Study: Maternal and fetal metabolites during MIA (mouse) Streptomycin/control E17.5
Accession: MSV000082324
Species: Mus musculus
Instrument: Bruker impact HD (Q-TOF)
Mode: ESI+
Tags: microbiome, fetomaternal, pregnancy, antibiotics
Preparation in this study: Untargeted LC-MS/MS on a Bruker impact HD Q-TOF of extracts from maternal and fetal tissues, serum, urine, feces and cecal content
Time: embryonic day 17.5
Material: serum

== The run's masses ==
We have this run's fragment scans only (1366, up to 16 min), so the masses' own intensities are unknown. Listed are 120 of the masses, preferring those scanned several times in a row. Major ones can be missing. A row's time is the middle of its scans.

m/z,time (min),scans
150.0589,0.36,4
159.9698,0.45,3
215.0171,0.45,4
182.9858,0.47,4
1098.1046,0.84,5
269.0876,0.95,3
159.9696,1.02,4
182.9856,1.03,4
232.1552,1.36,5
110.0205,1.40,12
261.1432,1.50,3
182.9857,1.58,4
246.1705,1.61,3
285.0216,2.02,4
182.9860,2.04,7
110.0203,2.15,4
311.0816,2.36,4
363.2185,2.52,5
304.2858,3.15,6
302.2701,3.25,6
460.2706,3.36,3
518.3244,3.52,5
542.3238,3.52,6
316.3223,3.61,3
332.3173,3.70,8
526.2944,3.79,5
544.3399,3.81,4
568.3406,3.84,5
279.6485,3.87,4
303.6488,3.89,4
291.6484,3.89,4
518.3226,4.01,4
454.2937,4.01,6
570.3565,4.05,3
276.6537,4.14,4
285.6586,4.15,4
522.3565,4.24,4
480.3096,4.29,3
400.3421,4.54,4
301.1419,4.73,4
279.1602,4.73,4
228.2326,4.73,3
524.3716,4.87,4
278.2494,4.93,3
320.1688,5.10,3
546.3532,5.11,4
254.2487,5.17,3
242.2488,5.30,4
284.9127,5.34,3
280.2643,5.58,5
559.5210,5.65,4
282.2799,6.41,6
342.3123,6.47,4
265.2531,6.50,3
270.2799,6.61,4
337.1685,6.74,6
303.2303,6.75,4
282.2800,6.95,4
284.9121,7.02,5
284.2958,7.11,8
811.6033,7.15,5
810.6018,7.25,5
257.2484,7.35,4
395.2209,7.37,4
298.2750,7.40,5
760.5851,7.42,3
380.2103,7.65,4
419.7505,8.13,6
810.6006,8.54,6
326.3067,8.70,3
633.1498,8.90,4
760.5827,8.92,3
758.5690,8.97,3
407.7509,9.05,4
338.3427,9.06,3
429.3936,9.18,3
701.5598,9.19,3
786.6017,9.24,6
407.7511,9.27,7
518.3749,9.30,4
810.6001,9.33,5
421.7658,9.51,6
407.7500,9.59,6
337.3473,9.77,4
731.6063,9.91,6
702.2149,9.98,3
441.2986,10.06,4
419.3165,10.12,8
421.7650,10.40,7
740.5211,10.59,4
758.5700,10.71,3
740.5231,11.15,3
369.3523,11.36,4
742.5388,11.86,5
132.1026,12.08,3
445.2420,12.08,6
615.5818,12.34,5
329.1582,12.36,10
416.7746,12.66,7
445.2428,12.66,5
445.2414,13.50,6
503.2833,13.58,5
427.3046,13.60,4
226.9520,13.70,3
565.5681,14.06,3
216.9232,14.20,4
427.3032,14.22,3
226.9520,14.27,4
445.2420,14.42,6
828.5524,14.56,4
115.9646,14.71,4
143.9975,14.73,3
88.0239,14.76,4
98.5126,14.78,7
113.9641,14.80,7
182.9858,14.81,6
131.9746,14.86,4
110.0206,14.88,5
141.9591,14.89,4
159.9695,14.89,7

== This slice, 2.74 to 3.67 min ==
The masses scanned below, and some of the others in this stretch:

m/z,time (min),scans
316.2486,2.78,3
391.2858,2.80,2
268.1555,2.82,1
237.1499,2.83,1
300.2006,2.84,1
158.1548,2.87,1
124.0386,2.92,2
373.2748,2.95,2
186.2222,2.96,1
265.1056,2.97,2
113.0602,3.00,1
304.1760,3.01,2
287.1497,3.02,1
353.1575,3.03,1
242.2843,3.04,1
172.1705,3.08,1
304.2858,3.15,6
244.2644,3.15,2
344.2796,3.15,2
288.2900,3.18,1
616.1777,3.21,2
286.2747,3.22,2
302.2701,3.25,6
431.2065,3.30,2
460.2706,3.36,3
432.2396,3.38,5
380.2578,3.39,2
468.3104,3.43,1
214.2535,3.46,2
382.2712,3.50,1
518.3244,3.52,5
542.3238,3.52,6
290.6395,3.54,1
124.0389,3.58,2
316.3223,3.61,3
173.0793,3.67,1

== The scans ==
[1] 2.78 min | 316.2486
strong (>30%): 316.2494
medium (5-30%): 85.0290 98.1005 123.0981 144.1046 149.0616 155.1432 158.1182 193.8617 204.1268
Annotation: Composition C17H34NO4+; not identified further.

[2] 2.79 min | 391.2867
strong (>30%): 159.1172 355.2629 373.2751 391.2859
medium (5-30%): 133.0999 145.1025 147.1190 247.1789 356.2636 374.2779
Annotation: Composition C24H39O4+; not identified further. (p = 0.98). Likely class: Steroids and steroid derivatives.
Assigned peaks:
145.1025: C11H13+
159.1172: C12H15+
355.2629: C24H35O2+ (2 H2O lost)
373.2751: C24H37O3+ (H2O lost)
391.2859: C24H39O4+ (precursor)

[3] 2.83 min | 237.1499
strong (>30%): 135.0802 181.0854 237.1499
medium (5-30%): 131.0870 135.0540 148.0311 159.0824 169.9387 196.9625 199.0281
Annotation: Ion formula probably C14H21O3+. (p = 0.61).
Assigned peaks:
131.0870: C10H11+
135.0802: C9H11O+
181.0854: C10H13O3+ (C4H8 lost)
237.1499: C14H21O3+ (precursor)

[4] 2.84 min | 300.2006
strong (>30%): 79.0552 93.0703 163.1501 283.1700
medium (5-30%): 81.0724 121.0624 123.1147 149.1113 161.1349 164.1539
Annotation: No confident formula. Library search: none.

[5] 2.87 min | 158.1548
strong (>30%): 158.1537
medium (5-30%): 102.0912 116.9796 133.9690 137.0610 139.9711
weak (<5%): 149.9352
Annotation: Ion formula probably C9H20NO+.

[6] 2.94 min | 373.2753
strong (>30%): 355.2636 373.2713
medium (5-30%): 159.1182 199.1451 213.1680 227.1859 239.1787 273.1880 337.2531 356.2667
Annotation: Composition C24H37O3+; not identified further. (p = 0.99). Likely class: Steroids and steroid derivatives.
Assigned peaks:
159.1182: C12H15+
239.1787: C18H23+
337.2531: C24H33O+ (2 H2O lost)
355.2636: C24H35O2+ (H2O lost)
373.2713: C24H37O3+ (precursor)

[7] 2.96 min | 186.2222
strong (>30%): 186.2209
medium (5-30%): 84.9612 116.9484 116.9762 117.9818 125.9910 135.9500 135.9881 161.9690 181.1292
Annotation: Ion formula probably C12H28N+. Much of the strong signal is not assigned to this ion.

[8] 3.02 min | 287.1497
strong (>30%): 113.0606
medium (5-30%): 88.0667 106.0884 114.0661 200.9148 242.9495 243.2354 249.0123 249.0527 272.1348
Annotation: Ion formula probably C14H23O6+. (p = 0.58).
Possible structures for C14H22O6 [M+H]+ (probability):
C=C(C)C(=O)OCCOCCOCCOC(=O)C(=C)C: 0.38
none of these: 0.62
Assigned peaks:
113.0606: C6H9O2+

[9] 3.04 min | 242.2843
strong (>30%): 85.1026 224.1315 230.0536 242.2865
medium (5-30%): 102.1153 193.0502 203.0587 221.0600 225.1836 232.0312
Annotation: Composition C16H36N+; not identified further. Much of the strong signal is not assigned to this ion.

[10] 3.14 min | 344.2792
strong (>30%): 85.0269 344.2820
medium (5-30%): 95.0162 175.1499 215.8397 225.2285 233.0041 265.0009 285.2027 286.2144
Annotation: Ion formula probably C19H38NO4+.

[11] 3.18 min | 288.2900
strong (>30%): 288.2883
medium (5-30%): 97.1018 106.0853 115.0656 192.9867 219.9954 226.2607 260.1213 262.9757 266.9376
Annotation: Composition C17H38NO2+; not identified further. A better scan would help confirm this.

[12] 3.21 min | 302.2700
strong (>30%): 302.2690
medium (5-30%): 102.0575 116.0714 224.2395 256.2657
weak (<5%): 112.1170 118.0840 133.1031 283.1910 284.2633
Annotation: Ion C17H36NO3+, likely [M+H]+ of C17H35NO3; structure open. (p = 0.81).
Assigned peaks:
116.0714: C5H10NO2+
224.2395: C15H30N+ (C2H6O3 lost)
256.2657: C16H34NO+ (CH2O2 lost)
302.2690: C17H36NO3+ (precursor)

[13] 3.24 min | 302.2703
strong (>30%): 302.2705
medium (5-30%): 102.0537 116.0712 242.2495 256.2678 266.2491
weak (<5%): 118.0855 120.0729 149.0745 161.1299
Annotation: Ion formula probably C17H36NO3+.

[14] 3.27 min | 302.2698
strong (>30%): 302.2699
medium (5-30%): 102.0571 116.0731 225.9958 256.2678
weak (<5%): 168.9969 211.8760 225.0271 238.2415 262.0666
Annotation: Ion formula probably C17H36NO3+. A better scan would help confirm this.

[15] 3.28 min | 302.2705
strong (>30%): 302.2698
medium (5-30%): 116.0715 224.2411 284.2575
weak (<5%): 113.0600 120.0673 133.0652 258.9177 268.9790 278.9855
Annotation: Ion formula probably C17H36NO3+.

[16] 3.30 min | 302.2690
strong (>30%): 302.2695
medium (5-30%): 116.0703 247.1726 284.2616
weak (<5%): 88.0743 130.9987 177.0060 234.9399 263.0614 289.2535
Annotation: Ion formula probably C17H36NO3+.

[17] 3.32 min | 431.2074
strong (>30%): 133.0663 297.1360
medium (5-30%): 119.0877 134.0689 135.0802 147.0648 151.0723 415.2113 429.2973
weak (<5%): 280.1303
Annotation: Ion formula probably C24H31O7+. (p = 0.59).
Assigned peaks:
133.0663: C9H9O+
135.0802: C9H11O+
147.0648: C6H11O4+
297.1360: C15H21O6+

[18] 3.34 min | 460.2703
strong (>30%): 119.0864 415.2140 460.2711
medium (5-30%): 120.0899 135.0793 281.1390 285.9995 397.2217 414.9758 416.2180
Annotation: Losses from the precursor: C2H7N to 415.2140. No confident formula. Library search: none.

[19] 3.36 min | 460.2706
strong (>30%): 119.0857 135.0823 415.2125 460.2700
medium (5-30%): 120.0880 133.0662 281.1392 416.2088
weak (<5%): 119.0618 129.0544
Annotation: Losses from the precursor: C2H7N to 415.2125. No confident formula. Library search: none.

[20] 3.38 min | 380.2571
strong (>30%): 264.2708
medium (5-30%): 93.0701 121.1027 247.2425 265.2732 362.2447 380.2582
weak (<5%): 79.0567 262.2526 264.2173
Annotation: Likely the lipid SPBP 18:1;O2 (C18H38NO5P, [M+H]+). Much of the strong signal is not assigned to this ion.

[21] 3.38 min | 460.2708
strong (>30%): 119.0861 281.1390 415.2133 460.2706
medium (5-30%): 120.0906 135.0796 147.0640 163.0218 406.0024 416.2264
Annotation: Losses from the precursor: C2H7N to 415.2133. No confident formula. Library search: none.

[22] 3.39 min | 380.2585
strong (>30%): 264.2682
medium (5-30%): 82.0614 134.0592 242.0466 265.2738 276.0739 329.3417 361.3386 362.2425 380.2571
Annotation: Composition C18H39NO5P+; not identified further.

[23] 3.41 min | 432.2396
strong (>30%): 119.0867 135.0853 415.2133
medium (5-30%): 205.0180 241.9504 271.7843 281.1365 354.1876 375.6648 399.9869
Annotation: Ion formula probably C24H34NO6+.

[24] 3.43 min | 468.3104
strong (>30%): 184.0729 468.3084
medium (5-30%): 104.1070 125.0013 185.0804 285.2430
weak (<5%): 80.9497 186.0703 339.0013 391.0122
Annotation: lysophosphatidylcholine; LPC 14:0; C22H46NO7P; [M+H]+.
Assigned peaks:
104.1070: C5H14NO+
125.0013: C2H6O4P+
184.0729: C5H15NO4P+
185.0804: C9H13O4+
285.2430: C17H33O3+
468.3084: C22H47NO7P+ (precursor)

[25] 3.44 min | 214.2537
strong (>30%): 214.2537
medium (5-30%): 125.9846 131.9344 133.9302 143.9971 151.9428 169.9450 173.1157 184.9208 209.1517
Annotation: Ion formula probably C14H32N+.

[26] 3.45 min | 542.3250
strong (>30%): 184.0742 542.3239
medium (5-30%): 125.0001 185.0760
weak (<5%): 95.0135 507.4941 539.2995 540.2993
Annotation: A weak lead: LPC 20:5, C28H48NO7P, [M+H]+. A better scan would help confirm this. (p = 0.60).
Assigned peaks:
95.0135: C5H3O2+
125.0001: C2H6O4P+
184.0742: C5H15NO4P+
542.3239: C28H49NO7P+ (precursor)

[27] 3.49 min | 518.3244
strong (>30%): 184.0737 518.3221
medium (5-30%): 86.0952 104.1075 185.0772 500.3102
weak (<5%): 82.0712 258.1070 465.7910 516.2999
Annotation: LPC 18:3, C26H48NO7P, [M+H]+; lysophosphatidylcholine by its class-specific fragments.
Assigned peaks:
104.1075: C5H14NO+
184.0737: C5H15NO4P+
518.3221: C26H49NO7P+ (precursor)

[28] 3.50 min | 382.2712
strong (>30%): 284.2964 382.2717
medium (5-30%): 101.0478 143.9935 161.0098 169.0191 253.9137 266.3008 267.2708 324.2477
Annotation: A weak lead: SPBP 18:0;O2, C18H40NO5P, [M+H]+.

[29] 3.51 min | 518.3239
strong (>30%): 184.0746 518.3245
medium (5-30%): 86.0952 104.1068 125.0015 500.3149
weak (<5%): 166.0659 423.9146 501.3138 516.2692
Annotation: Lipid: LPC 18:3 (C26H48NO7P, [M+H]+). The chain is known only by its carbons and double bonds.
Assigned peaks:
104.1068: C5H14NO+
184.0746: C5H15NO4P+
500.3149: C26H47NO6P+ (H2O lost)
518.3245: C26H49NO7P+ (precursor)

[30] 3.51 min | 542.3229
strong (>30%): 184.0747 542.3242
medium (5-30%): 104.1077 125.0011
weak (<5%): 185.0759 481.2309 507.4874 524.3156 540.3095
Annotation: [M+H]+ of LPC 20:5, C28H48NO7P (rule-based lipid annotation).
Assigned peaks:
104.1077: C5H14NO+
125.0011: C2H6O4P+
524.3156: C28H47NO6P+ (H2O lost)
542.3242: C28H49NO7P+ (precursor)

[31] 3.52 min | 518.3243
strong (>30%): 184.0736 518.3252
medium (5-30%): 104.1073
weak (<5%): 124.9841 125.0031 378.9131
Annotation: Lipid: LPC 18:3 (C26H48NO7P, [M+H]+).
Assigned peaks:
104.1073: C5H14NO+
184.0736: C5H15NO4P+
518.3252: C26H49NO7P+ (precursor)

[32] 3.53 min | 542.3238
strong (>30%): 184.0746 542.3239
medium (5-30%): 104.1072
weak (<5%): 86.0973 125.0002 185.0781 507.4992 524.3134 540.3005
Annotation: LPC 20:5, C28H48NO7P, [M+H]+; lysophosphatidylcholine by its class-specific fragments.
Assigned peaks:
104.1072: C5H14NO+
125.0002: C2H6O4P+
524.3134: C28H47NO6P+ (H2O lost)
542.3239: C28H49NO7P+ (precursor)

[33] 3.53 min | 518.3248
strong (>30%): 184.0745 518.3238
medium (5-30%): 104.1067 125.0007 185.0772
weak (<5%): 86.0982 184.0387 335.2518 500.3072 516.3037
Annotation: Fragments are those of a lysophosphatidylcholine. Mass fits LPC 18:3, C26H48NO7P, as [M+H]+.
Assigned peaks:
104.1067: C5H14NO+
125.0007: C2H6O4P+
184.0745: C5H15NO4P+
518.3238: C26H49NO7P+ (precursor)

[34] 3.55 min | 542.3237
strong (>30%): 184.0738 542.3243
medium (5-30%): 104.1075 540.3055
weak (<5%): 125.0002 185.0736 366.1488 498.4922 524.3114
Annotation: Lipid: LPC 20:5 (C28H48NO7P, [M+H]+).
Assigned peaks:
104.1075: C5H14NO+
125.0002: C2H6O4P+
184.0738: C5H15NO4P+
524.3114: C28H47NO6P+ (H2O lost)
542.3243: C28H49NO7P+ (precursor)

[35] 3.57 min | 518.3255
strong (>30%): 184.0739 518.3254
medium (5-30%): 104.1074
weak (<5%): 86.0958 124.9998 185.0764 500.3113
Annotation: [M+H]+ of LPC 18:3, C26H48NO7P (rule-based lipid annotation).
Assigned peaks:
86.0958: C5H12N+
104.1074: C5H14NO+
124.9998: C2H6O4P+
184.0739: C5H15NO4P+
500.3113: C26H47NO6P+ (H2O lost)
518.3254: C26H49NO7P+ (precursor)

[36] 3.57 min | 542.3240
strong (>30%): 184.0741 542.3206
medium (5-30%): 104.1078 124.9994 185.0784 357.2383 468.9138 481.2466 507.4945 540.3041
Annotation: Ion C28H49NO7P+, likely [M+H]+ of C28H48NO7P; structure open. (p = 0.82). Likely class: Glycerophospholipids.
Assigned peaks:
104.1078: C5H14NO+
124.9994: C2H6O4P+
184.0741: C5H15NO4P+
357.2383: C16H38O6P+
542.3206: C28H49NO7P+ (precursor)

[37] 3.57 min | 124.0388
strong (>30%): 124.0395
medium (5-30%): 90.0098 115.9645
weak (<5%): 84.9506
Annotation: Ion formula probably C6H6NO2+.

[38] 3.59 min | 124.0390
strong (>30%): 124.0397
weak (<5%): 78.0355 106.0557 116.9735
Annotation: Ion formula probably C6H6NO2+. A better scan would help confirm this.

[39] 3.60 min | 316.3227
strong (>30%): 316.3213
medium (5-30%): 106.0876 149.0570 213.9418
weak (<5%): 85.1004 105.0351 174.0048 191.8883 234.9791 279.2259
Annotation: Ion formula probably C19H42NO2+.

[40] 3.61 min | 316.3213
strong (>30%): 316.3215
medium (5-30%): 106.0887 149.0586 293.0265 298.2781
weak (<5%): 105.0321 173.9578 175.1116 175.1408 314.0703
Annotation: Ion formula probably C19H42NO2+.

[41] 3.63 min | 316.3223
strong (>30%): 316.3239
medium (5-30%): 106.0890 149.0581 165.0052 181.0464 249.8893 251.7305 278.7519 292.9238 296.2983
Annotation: Ion formula probably C19H42NO2+.

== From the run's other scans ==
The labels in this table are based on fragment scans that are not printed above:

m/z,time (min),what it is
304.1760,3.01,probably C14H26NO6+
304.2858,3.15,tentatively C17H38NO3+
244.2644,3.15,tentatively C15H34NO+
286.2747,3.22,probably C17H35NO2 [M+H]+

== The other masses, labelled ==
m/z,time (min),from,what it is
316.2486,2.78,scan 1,probably C17H34NO4+
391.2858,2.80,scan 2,C24H39O4+
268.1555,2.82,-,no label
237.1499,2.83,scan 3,tentatively C14H21O3+
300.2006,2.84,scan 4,no label
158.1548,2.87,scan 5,tentatively C9H20NO+
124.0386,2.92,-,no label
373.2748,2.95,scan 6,C24H37O3+
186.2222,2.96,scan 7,tentatively C12H28N+ (the spectrum may be mixed)
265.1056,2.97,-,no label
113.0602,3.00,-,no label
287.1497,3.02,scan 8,tentatively C14H23O6+
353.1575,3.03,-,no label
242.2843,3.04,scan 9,probably C16H36N+ (the spectrum may be mixed)
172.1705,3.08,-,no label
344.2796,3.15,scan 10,tentatively C19H38NO4+
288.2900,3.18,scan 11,probably C17H38NO2+
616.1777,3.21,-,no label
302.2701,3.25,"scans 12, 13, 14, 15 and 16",probably C17H35NO3 [M+H]+
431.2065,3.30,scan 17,tentatively C24H31O7+
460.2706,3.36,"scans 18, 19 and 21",no label
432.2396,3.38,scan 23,tentatively C24H34NO6+
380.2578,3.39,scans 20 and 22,"likely SPBP 18:1;O2, C18H38NO5P [M+H]+ (the spectrum may be mixed)"
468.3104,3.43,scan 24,"LPC 14:0, C22H46NO7P [M+H]+"
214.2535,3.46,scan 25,tentatively C14H32N+
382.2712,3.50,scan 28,"tentatively SPBP 18:0;O2, C18H40NO5P [M+H]+"
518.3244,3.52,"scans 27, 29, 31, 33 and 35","LPC 18:3, C26H48NO7P [M+H]+"
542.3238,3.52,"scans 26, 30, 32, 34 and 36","LPC 20:5, C28H48NO7P [M+H]+"
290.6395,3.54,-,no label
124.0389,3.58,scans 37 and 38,tentatively C6H6NO2+
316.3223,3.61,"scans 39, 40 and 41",tentatively C19H42NO2+
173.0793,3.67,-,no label